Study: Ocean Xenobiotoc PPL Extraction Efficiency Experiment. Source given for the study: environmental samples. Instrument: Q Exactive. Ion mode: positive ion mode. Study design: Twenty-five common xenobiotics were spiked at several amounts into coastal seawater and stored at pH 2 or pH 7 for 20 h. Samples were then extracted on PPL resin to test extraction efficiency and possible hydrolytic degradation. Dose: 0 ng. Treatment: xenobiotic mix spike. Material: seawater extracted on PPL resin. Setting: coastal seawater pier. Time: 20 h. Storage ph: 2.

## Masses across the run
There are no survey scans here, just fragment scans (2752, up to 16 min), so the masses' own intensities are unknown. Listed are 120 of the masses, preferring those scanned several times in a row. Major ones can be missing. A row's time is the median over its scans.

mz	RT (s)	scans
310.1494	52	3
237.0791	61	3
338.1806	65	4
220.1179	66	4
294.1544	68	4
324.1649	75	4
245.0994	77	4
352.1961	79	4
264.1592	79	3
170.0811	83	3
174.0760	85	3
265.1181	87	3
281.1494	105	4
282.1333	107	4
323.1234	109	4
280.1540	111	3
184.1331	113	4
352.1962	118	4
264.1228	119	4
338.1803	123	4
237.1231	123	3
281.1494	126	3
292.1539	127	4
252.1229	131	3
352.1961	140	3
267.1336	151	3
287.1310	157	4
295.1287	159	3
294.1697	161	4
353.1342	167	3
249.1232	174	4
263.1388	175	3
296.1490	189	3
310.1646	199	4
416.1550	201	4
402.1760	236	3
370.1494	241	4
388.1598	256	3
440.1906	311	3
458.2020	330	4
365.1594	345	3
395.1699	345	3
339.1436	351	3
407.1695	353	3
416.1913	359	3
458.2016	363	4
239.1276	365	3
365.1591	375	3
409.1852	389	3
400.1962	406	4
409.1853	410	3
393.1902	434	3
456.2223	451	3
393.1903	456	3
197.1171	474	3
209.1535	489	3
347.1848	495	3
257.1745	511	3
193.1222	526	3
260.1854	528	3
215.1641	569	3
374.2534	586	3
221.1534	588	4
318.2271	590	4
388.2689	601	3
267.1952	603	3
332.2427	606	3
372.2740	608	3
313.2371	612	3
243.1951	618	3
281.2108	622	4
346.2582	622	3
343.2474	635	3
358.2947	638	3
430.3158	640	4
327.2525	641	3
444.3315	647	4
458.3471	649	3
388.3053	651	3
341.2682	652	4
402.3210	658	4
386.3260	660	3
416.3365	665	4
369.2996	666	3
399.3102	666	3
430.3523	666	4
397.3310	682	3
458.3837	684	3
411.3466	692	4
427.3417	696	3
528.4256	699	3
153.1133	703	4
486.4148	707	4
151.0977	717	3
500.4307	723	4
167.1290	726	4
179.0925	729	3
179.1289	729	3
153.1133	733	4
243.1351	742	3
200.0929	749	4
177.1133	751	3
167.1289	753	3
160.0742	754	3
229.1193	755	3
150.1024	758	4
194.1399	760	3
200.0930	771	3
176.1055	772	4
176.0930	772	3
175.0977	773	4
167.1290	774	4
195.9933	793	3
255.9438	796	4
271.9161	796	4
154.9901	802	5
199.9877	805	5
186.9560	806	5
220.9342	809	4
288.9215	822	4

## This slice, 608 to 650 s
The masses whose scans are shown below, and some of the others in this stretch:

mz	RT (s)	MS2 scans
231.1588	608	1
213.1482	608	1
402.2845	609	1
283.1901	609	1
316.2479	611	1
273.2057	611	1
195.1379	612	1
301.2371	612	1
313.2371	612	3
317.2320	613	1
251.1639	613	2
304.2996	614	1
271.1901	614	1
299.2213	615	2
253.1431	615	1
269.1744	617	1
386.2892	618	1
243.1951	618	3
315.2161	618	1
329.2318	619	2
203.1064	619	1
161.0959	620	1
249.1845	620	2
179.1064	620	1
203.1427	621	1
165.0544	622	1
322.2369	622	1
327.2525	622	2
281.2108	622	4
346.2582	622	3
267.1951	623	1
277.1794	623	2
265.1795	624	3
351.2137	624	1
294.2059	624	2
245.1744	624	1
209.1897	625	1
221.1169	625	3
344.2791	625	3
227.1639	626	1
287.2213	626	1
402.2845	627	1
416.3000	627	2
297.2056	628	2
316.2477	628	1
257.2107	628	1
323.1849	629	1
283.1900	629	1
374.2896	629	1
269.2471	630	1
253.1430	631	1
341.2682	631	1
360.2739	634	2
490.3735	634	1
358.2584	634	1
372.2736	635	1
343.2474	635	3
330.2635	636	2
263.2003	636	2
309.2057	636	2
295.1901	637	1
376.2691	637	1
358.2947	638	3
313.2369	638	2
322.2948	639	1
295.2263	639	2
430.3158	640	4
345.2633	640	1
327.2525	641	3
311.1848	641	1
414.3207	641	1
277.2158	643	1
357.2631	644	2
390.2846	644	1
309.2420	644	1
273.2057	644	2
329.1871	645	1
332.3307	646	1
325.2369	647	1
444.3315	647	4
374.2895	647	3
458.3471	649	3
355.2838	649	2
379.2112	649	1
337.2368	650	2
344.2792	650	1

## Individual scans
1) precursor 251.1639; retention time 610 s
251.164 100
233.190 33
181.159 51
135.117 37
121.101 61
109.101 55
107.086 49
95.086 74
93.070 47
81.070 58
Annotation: Level 3: related to the [M+H-H2O]+ ion of 5-hydroxyculmorin, CC1(C)C(O)CCC2(C)C3C(O)CC2(C)C(O)C31, with +O -H2 (+13.9793 Da). Ion formula C15H23O3+. The scaffold is a hypothesis.
Fragment ions:
  251.164 precursor
  135.117 C10H15+
  121.101 C9H13+
  109.101 C8H13+
  107.086 C8H11+
  95.086 C7H11+
  93.070 C7H9+
  81.070 C6H9+

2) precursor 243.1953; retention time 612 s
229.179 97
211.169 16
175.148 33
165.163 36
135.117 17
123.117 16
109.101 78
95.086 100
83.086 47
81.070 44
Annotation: Likely formula C14H26O3 ([M+H]+, ion C14H27O3+). Estimated probability 0.98.
Structure candidates for C14H26O3 [M+H]+, most likely first:
  methyl 11-oxotridecanoate, CCC(=O)CCCCCCCCCC(=O)OC 0.14
  none of these 0.86
Fragment ions:
  175.148 C13H19+
  165.163 C12H21+
  123.117 C9H15+
  109.101 C8H13+
  95.086 C7H11+
  83.086 C6H11+
  81.070 C6H9+

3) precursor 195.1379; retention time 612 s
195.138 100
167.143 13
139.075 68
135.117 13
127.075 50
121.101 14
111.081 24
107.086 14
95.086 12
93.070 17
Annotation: Ion formula C12H19O2+; adduct and structure open. Estimated probability 1.00.
Fragment ions:
  195.138 precursor
  167.143 C11H19O+
  139.075 C8H11O2+
  135.117 C10H15+
  127.075 C7H11O2+
  121.101 C9H13+
  111.081 C7H11O+
  107.086 C8H11+
  95.086 C7H11+
  93.070 C7H9+

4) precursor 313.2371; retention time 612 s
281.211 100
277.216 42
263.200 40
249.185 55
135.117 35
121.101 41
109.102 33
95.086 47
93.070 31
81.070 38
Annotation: Ion formula C18H33O4+; adduct and structure open. Estimated probability 1.00.
Fragment ions:
  281.211 C17H29O3+
  277.216 C18H29O2+
  263.200 C17H27O2+
  249.185 C16H25O2+
  135.117 C10H15+
  121.101 C9H13+
  109.102 C8H13+
  95.086 C7H11+
  93.070 C7H9+
  81.070 C6H9+

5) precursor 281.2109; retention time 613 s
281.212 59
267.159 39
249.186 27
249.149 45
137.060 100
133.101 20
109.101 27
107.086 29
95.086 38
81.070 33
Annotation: Ion formula C17H29O3+; adduct and structure open. Estimated probability 0.99.
Fragment ions:
  281.212 precursor
  249.186 C16H25O2+
  137.060 C8H9O2+
  109.101 C8H13+
  107.086 C8H11+
  95.086 C7H11+
  81.070 C6H9+

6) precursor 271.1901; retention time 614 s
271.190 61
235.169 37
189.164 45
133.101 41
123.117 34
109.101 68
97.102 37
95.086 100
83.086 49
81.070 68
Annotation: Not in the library, but it fragments like Neodihydroprotolichesterinic acid (CC1C(=O)OC(CCCCCCCCCC(C)(C)C)C1C(=O)O) offset by -56.0626 = -C4H8. Ion C15H27O4+, neutral C15H26O4. The formula is firmer than the structure.
Fragment ions:
  271.190 precursor
  235.169 C15H23O2+
  189.164 C14H21+
  123.117 C9H15+
  109.101 C8H13+
  97.102 C7H13+
  95.086 C7H11+
  83.086 C6H11+
  81.070 C6H9+

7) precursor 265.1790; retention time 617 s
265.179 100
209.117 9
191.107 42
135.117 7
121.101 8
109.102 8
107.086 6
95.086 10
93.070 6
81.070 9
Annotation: Precursor loses C4H8 to 209.117. Small ions: 135.117 C10H15+, 121.101 C9H13+, 109.102 C8H13+, 107.086 C8H11+, 95.086 C7H11+, 93.070 C7H9+, 81.070 C6H9+. Formula: undetermined. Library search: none.

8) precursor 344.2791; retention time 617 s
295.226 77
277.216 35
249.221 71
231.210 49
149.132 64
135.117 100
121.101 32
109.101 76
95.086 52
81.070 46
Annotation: Likely formula C19H34O4 ([M+NH4]+, ion C19H38NO4+). Estimated probability 0.99.
Fragment ions:
  249.221 C17H29O+
  231.210 C17H27+
  149.132 C11H17+
  135.117 C10H15+
  121.101 C9H13+
  109.101 C8H13+
  95.086 C7H11+
  81.070 C6H9+

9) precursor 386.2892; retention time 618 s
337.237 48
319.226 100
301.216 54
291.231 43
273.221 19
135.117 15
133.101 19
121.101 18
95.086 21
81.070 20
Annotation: Likely formula C21H36O5 ([M+NH4]+, ion C21H40NO5+).

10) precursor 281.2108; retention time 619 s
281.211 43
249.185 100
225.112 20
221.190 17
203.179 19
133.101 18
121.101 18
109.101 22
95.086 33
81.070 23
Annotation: Ion formula C17H29O3+; adduct and structure open. Estimated probability 1.00.
Fragment ions:
  281.211 precursor
  249.185 C16H25O2+
  221.190 C15H25O+
  203.179 C15H23+
  121.101 C9H13+
  109.101 C8H13+
  95.086 C7H11+
  81.070 C6H9+

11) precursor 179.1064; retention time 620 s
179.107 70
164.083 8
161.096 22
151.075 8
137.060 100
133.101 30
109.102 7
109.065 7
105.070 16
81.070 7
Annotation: Likely formula C11H14O2 ([M+H]+, ion C11H15O2+). Estimated probability 0.87.
Fragment ions:
  179.107 precursor
  161.096 C11H13O+
  151.075 C9H11O2+
  137.060 C8H9O2+
  109.102 C8H13+
  109.065 C7H9O+
  105.070 C8H9+
  81.070 C6H9+

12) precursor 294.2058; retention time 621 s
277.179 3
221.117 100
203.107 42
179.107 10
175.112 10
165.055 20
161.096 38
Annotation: Ion formula C17H28NO3+; adduct and structure open. Estimated probability 1.00.
Fragment ions:
  221.117 C13H17O3+
  179.107 C11H15O2+
  175.112 C12H15O+
  165.055 C9H9O3+
  161.096 C11H13O+

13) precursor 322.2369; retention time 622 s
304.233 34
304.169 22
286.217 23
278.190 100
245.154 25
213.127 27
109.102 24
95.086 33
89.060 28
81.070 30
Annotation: Ion formula C19H32NO3+; adduct and structure open. Estimated probability 0.96.
Fragment ions:
  286.217 C19H28NO+
  245.154 C16H21O2+
  109.102 C8H13+
  95.086 C7H11+
  81.070 C6H9+

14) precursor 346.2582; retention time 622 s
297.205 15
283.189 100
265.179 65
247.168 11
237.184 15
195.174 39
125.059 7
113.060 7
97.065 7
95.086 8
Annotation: Ion formula probably C18H36NO5+. Another ion of the same compound would help confirm this.

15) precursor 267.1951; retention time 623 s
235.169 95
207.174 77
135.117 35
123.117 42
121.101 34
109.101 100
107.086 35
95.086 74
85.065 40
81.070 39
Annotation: Ion formula C16H27O3+; adduct and structure open. Possibly formed in the source. Estimated probability 1.00.
Fragment ions:
  235.169 C15H23O2+
  207.174 C14H23O+
  135.117 C10H15+
  123.117 C9H15+
  121.101 C9H13+
  109.101 C8H13+
  107.086 C8H11+
  95.086 C7H11+
  85.065 C5H9O+
  81.070 C6H9+

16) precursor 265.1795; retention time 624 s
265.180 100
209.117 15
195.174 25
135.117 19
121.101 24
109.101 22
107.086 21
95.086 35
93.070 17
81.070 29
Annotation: Ion formula C16H25O3+; adduct and structure open. Estimated probability 0.99.
Fragment ions:
  265.180 precursor
  195.174 C13H23O+
  135.117 C10H15+
  121.101 C9H13+
  109.101 C8H13+
  107.086 C8H11+
  95.086 C7H11+
  93.070 C7H9+
  81.070 C6H9+

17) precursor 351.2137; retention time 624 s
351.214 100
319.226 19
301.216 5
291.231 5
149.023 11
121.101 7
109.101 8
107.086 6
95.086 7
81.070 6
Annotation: Likely formula C18H32O5 ([M+Na]+, ion C18H32NaO5+). Another ion of the same compound would help confirm this. Estimated probability 0.83.
Fragment ions:
  351.214 precursor
  121.101 C9H13+
  109.101 C8H13+
  107.086 C8H11+
  95.086 C7H11+
  81.070 C6H9+

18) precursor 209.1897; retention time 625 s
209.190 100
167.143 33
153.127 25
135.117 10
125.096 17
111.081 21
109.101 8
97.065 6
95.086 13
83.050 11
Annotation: Ion formula C14H25O+; adduct and structure open. Estimated probability 1.00.
Fragment ions:
  209.190 precursor
  167.143 C11H19O+
  153.127 C10H17O+
  135.117 C10H15+
  125.096 C8H13O+
  111.081 C7H11O+
  109.101 C8H13+
  97.065 C6H9O+
  95.086 C7H11+
  83.050 C5H7O+

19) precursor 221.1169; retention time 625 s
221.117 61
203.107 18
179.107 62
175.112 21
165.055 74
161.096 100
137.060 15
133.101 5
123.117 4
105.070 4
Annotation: Likely formula C13H16O3 ([M+H]+, ion C13H17O3+). Estimated probability 0.82.
Structure candidates for C13H16O3 [M+H]+, most likely first:
  CC(=O)C=CC12OC1(C)C=CC(=O)C2(C)C 0.24
  7-tert-butyl-1-oxaspiro[4.5]deca-6,9-diene-2,8-dione, CC(C)(C)C1=CC2(C=CC1=O)CCC(=O)O2 0.05
  none of these 0.71
Fragment ions:
  221.117 precursor
  203.107 C13H15O2+
  179.107 C11H15O2+
  175.112 C12H15O+
  165.055 C9H9O3+
  161.096 C11H13O+
  137.060 C8H9O2+

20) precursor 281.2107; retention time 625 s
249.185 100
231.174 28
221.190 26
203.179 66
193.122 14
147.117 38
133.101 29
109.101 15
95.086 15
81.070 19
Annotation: Ion formula C17H29O3+; adduct and structure open. Estimated probability 1.00.
Fragment ions:
  231.174 C16H23O+
  221.190 C15H25O+
  203.179 C15H23+
  193.122 C12H17O2+
  147.117 C11H15+
  109.101 C8H13+
  95.086 C7H11+
  81.070 C6H9+

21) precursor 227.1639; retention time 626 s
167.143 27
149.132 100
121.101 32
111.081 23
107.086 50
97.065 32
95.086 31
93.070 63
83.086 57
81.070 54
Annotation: Likely formula C13H22O3 ([M+H]+, ion C13H23O3+). Estimated probability 0.74.
Fragment ions:
  167.143 C11H19O+
  149.132 C11H17+
  121.101 C9H13+
  111.081 C7H11O+
  107.086 C8H11+
  97.065 C6H9O+
  95.086 C7H11+
  93.070 C7H9+
  83.086 C6H11+
  81.070 C6H9+

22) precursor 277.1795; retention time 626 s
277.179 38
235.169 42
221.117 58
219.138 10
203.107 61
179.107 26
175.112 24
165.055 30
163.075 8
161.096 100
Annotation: Ion formula C17H25O3+; adduct and structure open. Estimated probability 1.00.
Structure candidates for C17H24O3 [M+H]+, most likely first:
  CC(C)(C)C1=CC(=CC(=O)CO)C=C(C(C)(C)C)C1=O 0.10
  none of these 0.90
Fragment ions:
  277.179 precursor
  235.169 C15H23O2+
  221.117 C13H17O3+
  219.138 C14H19O2+
  203.107 C13H15O2+
  179.107 C11H15O2+
  175.112 C12H15O+
  165.055 C9H9O3+
  163.075 C10H11O2+
  161.096 C11H13O+

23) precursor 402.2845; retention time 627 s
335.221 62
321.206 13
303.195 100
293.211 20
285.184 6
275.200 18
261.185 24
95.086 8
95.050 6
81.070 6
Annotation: Likely formula C21H36O6 ([M+NH4]+, ion C21H40NO6+).

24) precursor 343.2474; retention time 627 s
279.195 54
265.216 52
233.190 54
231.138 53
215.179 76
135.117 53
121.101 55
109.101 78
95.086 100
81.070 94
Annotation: Likely formula C19H34O5 ([M+H]+, ion C19H35O5+). Estimated probability 0.94. Class: Fatty Acyls.
Fragment ions:
  233.190 C16H25O+
  215.179 C16H23+
  135.117 C10H15+
  121.101 C9H13+
  109.101 C8H13+
  95.086 C7H11+
  81.070 C6H9+

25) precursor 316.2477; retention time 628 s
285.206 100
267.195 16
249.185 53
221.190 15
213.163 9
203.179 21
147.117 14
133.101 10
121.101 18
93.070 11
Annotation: Likely formula C17H30O4 ([M+NH4]+, ion C17H34NO4+).

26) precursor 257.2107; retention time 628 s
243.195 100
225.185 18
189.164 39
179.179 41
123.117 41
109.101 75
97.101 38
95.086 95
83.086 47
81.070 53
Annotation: Likely formula C15H28O3 ([M+H]+, ion C15H29O3+). Estimated probability 0.98.
Structure candidates for C15H28O3 [M+H]+, most likely first:
  methyl 12-oxotetradecanoate, CCC(=O)CCCCCCCCCCC(=O)OC 0.15
  none of these 0.85
Fragment ions:
  189.164 C14H21+
  179.179 C13H23+
  123.117 C9H15+
  109.101 C8H13+
  97.101 C7H13+
  95.086 C7H11+
  83.086 C6H11+
  81.070 C6H9+

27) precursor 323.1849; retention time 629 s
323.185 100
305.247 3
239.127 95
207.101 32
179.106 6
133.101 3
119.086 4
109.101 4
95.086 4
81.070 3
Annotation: Likely formula C18H26O5 ([M+H]+, ion C18H27O5+). Estimated probability 0.87.
Fragment ions:
  323.185 precursor
  239.127 C13H19O4+
  207.101 C12H15O3+
  179.106 C11H15O2+
  119.086 C9H11+
  95.086 C7H11+

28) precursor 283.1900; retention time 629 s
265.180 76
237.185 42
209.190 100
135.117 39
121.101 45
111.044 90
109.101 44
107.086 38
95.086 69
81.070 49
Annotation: Ion formula C16H27O4+; adduct and structure open. Estimated probability 1.00.
Fragment ions:
  265.180 C16H25O3+
  237.185 C15H25O2+
  209.190 C14H25O+
  135.117 C10H15+
  121.101 C9H13+
  111.044 C6H7O2+
  109.101 C8H13+
  107.086 C8H11+
  95.086 C7H11+
  81.070 C6H9+

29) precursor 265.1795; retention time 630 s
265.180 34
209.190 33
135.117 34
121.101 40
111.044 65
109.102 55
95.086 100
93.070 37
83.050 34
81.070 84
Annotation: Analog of b-Caryophyllene oxide (C=C1CCC2OC2(C)CCC2C1CC2(C)C); mass difference +43.9898, +CO2. Formula C16H24O3, [M+H]+. Most simply a carboxyl group added, position undetermined. Treat the relationship as a lead only.
Fragment ions:
  265.180 precursor
  135.117 C10H15+
  121.101 C9H13+
  111.044 C6H7O2+
  109.102 C8H13+
  95.086 C7H11+
  93.070 C7H9+
  83.050 C5H7O+
  81.070 C6H9+

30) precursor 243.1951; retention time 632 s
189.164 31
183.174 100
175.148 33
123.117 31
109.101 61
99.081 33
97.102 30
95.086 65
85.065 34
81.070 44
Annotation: Ion formula C14H27O3+; adduct and structure open. Estimated probability 0.99.
Fragment ions:
  189.164 C14H21+
  183.174 C12H23O+
  175.148 C13H19+
  123.117 C9H15+
  109.101 C8H13+
  99.081 C6H11O+
  97.102 C7H13+
  95.086 C7H11+
  85.065 C5H9O+
  81.070 C6H9+

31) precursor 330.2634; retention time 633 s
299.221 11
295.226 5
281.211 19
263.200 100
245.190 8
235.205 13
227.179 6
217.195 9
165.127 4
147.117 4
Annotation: Likely formula C18H32O4 ([M+NH4]+, ion C18H36NO4+).

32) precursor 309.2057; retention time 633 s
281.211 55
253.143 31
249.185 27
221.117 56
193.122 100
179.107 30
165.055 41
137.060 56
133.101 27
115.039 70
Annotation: Ion formula C18H29O4+; adduct and structure open. Estimated probability 1.00.
Fragment ions:
  281.211 C17H29O3+
  253.143 C14H21O4+
  249.185 C16H25O2+
  221.117 C13H17O3+
  193.122 C12H17O2+
  179.107 C11H15O2+
  165.055 C9H9O3+
  137.060 C8H9O2+
  115.039 C5H7O3+

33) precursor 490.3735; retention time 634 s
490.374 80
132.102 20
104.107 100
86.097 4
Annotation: [M+H]+ of C26H51NO7; probably LDGCC 16:0, CCCCCCCCCCCCCCCC(=O)OCC(O)COC(OCC[N+](C)(C)C)C(=O)[O-] or a near isomer. Estimated probability 0.84.
Fragment ions:
  490.374 precursor
  132.102 C6H14NO2+
  104.107 C5H14NO+

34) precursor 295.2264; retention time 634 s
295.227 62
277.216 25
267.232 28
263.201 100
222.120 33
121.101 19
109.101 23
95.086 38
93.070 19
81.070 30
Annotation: Comes out with scan 31, and the two masses fit one molecule, C18H32O4, as [M+NH4]+ there and [M+H-H2O]+ here. The ion is then C18H31O3+.
Fragment ions:
  295.227 precursor
  277.216 C18H29O2+
  263.201 C17H27O2+
  121.101 C9H13+
  109.101 C8H13+
  95.086 C7H11+
  93.070 C7H9+
  81.070 C6H9+

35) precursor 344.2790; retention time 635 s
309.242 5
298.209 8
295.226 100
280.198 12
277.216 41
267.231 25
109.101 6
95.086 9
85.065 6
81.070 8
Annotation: Ion formula C19H38NO4+; adduct and structure open.

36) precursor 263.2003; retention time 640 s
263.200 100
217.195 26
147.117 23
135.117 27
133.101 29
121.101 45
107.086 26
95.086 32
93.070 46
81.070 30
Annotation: Ion formula C17H27O2+; adduct and structure open. Estimated probability 1.00.
Fragment ions:
  263.200 precursor
  217.195 C16H25+
  147.117 C11H15+
  135.117 C10H15+
  121.101 C9H13+
  107.086 C8H11+
  95.086 C7H11+
  93.070 C7H9+
  81.070 C6H9+

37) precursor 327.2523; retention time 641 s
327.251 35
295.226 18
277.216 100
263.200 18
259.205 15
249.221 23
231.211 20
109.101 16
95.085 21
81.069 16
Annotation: Likely formula C19H34O4 ([M+H]+, ion C19H35O4+). Estimated probability 0.84.
Fragment ions:
  327.251 precursor
  259.205 C18H27O+
  249.221 C17H29O+
  231.211 C17H27+
  109.101 C8H13+
  81.069 C6H9+

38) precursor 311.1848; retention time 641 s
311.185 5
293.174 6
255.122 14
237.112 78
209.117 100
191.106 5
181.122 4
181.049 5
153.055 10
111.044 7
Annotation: Likely formula C17H26O5 ([M+H]+, ion C17H27O5+). Estimated probability 0.83.
Fragment ions:
  311.185 precursor
  255.122 C13H19O5+
  237.112 C13H17O4+
  209.117 C12H17O3+
  191.106 C12H15O2+
  181.049 C9H9O4+
  153.055 C8H9O3+
  111.044 C6H7O2+

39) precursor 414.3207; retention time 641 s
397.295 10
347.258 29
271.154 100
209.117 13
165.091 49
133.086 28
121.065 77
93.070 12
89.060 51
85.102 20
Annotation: Likely formula C23H40O5 ([M+NH4]+, ion C23H44NO5+). Estimated probability 0.97.
Fragment ions:
  271.154 C14H23O5+
  209.117 C12H17O3+
  165.091 C10H13O2+
  121.065 C8H9O+
  93.070 C7H9+
  85.102 C6H13+

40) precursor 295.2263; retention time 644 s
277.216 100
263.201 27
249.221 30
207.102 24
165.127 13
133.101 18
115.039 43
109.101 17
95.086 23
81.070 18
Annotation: Appears at about the same time as scan 31, and the two masses fit one molecule, C18H32O4, as [M+NH4]+ there and [M+H-H2O]+ here. So this ion is probably C18H31O3+.
Fragment ions:
  263.201 C17H27O2+
  249.221 C17H29O+
  165.127 C11H17O+
  115.039 C5H7O3+
  109.101 C8H13+
  95.086 C7H11+
  81.070 C6H9+

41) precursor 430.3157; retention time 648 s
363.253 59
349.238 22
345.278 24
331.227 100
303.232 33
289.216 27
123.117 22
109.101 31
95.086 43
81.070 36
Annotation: Likely formula C23H40O6 ([M+NH4]+, ion C23H44NO6+). Estimated probability 0.95.
Fragment ions:
  349.238 C21H33O4+
  123.117 C9H15+
  109.101 C8H13+
  95.086 C7H11+
  81.070 C6H9+

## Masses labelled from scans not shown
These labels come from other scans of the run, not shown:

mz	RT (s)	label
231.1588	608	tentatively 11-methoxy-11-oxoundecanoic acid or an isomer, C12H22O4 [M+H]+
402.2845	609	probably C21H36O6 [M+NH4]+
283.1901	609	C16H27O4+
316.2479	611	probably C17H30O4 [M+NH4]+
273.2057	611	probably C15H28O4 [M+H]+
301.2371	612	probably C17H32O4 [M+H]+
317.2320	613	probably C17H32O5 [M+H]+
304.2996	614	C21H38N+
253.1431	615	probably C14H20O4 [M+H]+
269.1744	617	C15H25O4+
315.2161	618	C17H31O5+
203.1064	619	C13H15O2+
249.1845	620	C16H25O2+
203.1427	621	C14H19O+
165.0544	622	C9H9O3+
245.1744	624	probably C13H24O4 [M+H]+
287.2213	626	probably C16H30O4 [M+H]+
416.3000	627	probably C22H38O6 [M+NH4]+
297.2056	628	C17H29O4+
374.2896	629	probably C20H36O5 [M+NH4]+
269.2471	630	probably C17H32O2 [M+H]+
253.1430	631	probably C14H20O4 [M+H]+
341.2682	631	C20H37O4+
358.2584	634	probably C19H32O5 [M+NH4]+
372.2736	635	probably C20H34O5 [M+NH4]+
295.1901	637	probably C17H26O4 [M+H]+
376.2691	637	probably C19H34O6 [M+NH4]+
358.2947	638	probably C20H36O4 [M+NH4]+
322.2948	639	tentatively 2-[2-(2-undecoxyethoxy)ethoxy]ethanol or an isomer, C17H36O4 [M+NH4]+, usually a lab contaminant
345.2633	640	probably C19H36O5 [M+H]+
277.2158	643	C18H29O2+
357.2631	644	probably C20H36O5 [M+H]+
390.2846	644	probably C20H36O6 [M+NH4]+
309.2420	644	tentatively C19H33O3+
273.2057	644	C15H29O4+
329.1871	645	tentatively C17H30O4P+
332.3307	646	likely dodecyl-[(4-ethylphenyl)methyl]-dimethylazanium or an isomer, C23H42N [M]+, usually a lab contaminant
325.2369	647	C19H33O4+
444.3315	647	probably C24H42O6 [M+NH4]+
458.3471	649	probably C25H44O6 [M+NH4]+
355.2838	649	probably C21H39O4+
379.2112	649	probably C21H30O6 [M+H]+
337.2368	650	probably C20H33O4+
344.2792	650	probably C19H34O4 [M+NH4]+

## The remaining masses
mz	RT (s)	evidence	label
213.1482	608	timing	probably [M+H-H2O]+ of the molecule that gives 231.1588 (tentatively 11-methoxy-11-oxoundecanoic acid or an isomer)
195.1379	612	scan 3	C12H19O2+
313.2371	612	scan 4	C18H33O4+
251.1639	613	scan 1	C15H23O3+
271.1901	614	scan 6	C15H27O4+
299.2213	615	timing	probably [M+H]+ of the molecule that gives 316.2479 (C17H30O4)
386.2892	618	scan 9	probably C21H36O5 [M+NH4]+
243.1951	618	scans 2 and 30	probably C14H26O3 [M+H]+
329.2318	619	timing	probably [M+H]+ of the molecule that gives 351.2137 (C18H32O5)
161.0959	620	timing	probably [M+H-H2O]+ of the molecule that gives 179.1064 (C11H14O2)
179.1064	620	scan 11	probably C11H14O2 [M+H]+
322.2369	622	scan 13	C19H32NO3+
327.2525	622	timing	probably [M+H]+ of the molecule that gives 344.2791 (C19H34O4)
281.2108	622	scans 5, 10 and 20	C17H29O3+
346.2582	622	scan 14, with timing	probably [M+NH4]+ of the molecule that gives 351.2137 (C18H32O5)
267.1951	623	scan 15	C16H27O3+
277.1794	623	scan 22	C17H25O3+
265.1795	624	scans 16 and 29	probably C16H24O3 [M+H]+
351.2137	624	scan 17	probably C18H32O5 [M+Na]+
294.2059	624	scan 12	C17H28NO3+
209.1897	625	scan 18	C14H25O+
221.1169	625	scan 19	probably C13H16O3 [M+H]+
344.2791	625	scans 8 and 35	probably C19H34O4 [M+NH4]+
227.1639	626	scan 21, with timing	probably [M+H-H2O]+ of the molecule that gives 245.1744 (C13H24O4)
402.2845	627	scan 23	probably C21H36O6 [M+NH4]+
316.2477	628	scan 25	probably C17H30O4 [M+NH4]+
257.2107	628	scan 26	probably C15H28O3 [M+H]+
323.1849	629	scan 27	probably C18H26O5 [M+H]+
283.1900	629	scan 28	C16H27O4+
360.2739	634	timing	probably [M+NH4]+ of the molecule that gives 343.2474 (C19H34O5)
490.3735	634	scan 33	likely LDGCC 16:0 or an isomer, C26H51NO7 [M+H]+
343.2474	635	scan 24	probably C19H34O5 [M+H]+
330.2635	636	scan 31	probably C18H32O4 [M+NH4]+
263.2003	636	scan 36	C17H27O2+
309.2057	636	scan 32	C18H29O4+
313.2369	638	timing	probably [M+H]+ of the molecule that gives 330.2635 (C18H32O4)
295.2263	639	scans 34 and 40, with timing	probably [M+H-H2O]+ of the molecule that gives 330.2635 (C18H32O4)
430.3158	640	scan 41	probably C23H40O6 [M+NH4]+
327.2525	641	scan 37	probably C19H34O4 [M+H]+
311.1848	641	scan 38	probably C17H26O5 [M+H]+
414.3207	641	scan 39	probably C23H40O5 [M+NH4]+
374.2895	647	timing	probably [M+NH4]+ of the molecule that gives 357.2631 (C20H36O5)

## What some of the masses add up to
- At 608 s, 2 masses probably come from one molecule, tentatively 11-methoxy-11-oxoundecanoic acid or an isomer (C12H22O4): 231.1588 [M+H]+ and 213.1482 [M+H-H2O]+.
- At 611 s, 2 masses probably come from one molecule, C17H30O4: 316.2479 [M+NH4]+ and 299.2213 [M+H]+.
- At 620 s, 2 masses probably come from one molecule, C11H14O2: 179.1064 [M+H]+ and 161.0959 [M+H-H2O]+.
- At 624 s, 3 masses probably come from one molecule, C18H32O5: 351.2137 [M+Na]+, 329.2318 [M+H]+ and 346.2582 [M+NH4]+.
- At 624 s, 2 masses probably come from one molecule, C13H24O4: 245.1744 [M+H]+ and 227.1639 [M+H-H2O]+.
- At 625 s, 2 masses probably come from one molecule, C19H34O4: 344.2791 [M+NH4]+ and 327.2525 [M+H]+.
- At 635 s, 2 masses probably come from one molecule, C19H34O5: 343.2474 [M+H]+ and 360.2739 [M+NH4]+.
- At 636 s, 3 masses probably come from one molecule, C18H32O4: 330.2635 [M+NH4]+, 313.2369 [M+H]+ and 295.2263 [M+H-H2O]+.
- At 644 s, 2 masses probably come from one molecule, C20H36O5: 357.2631 [M+H]+ and 374.2895 [M+NH4]+.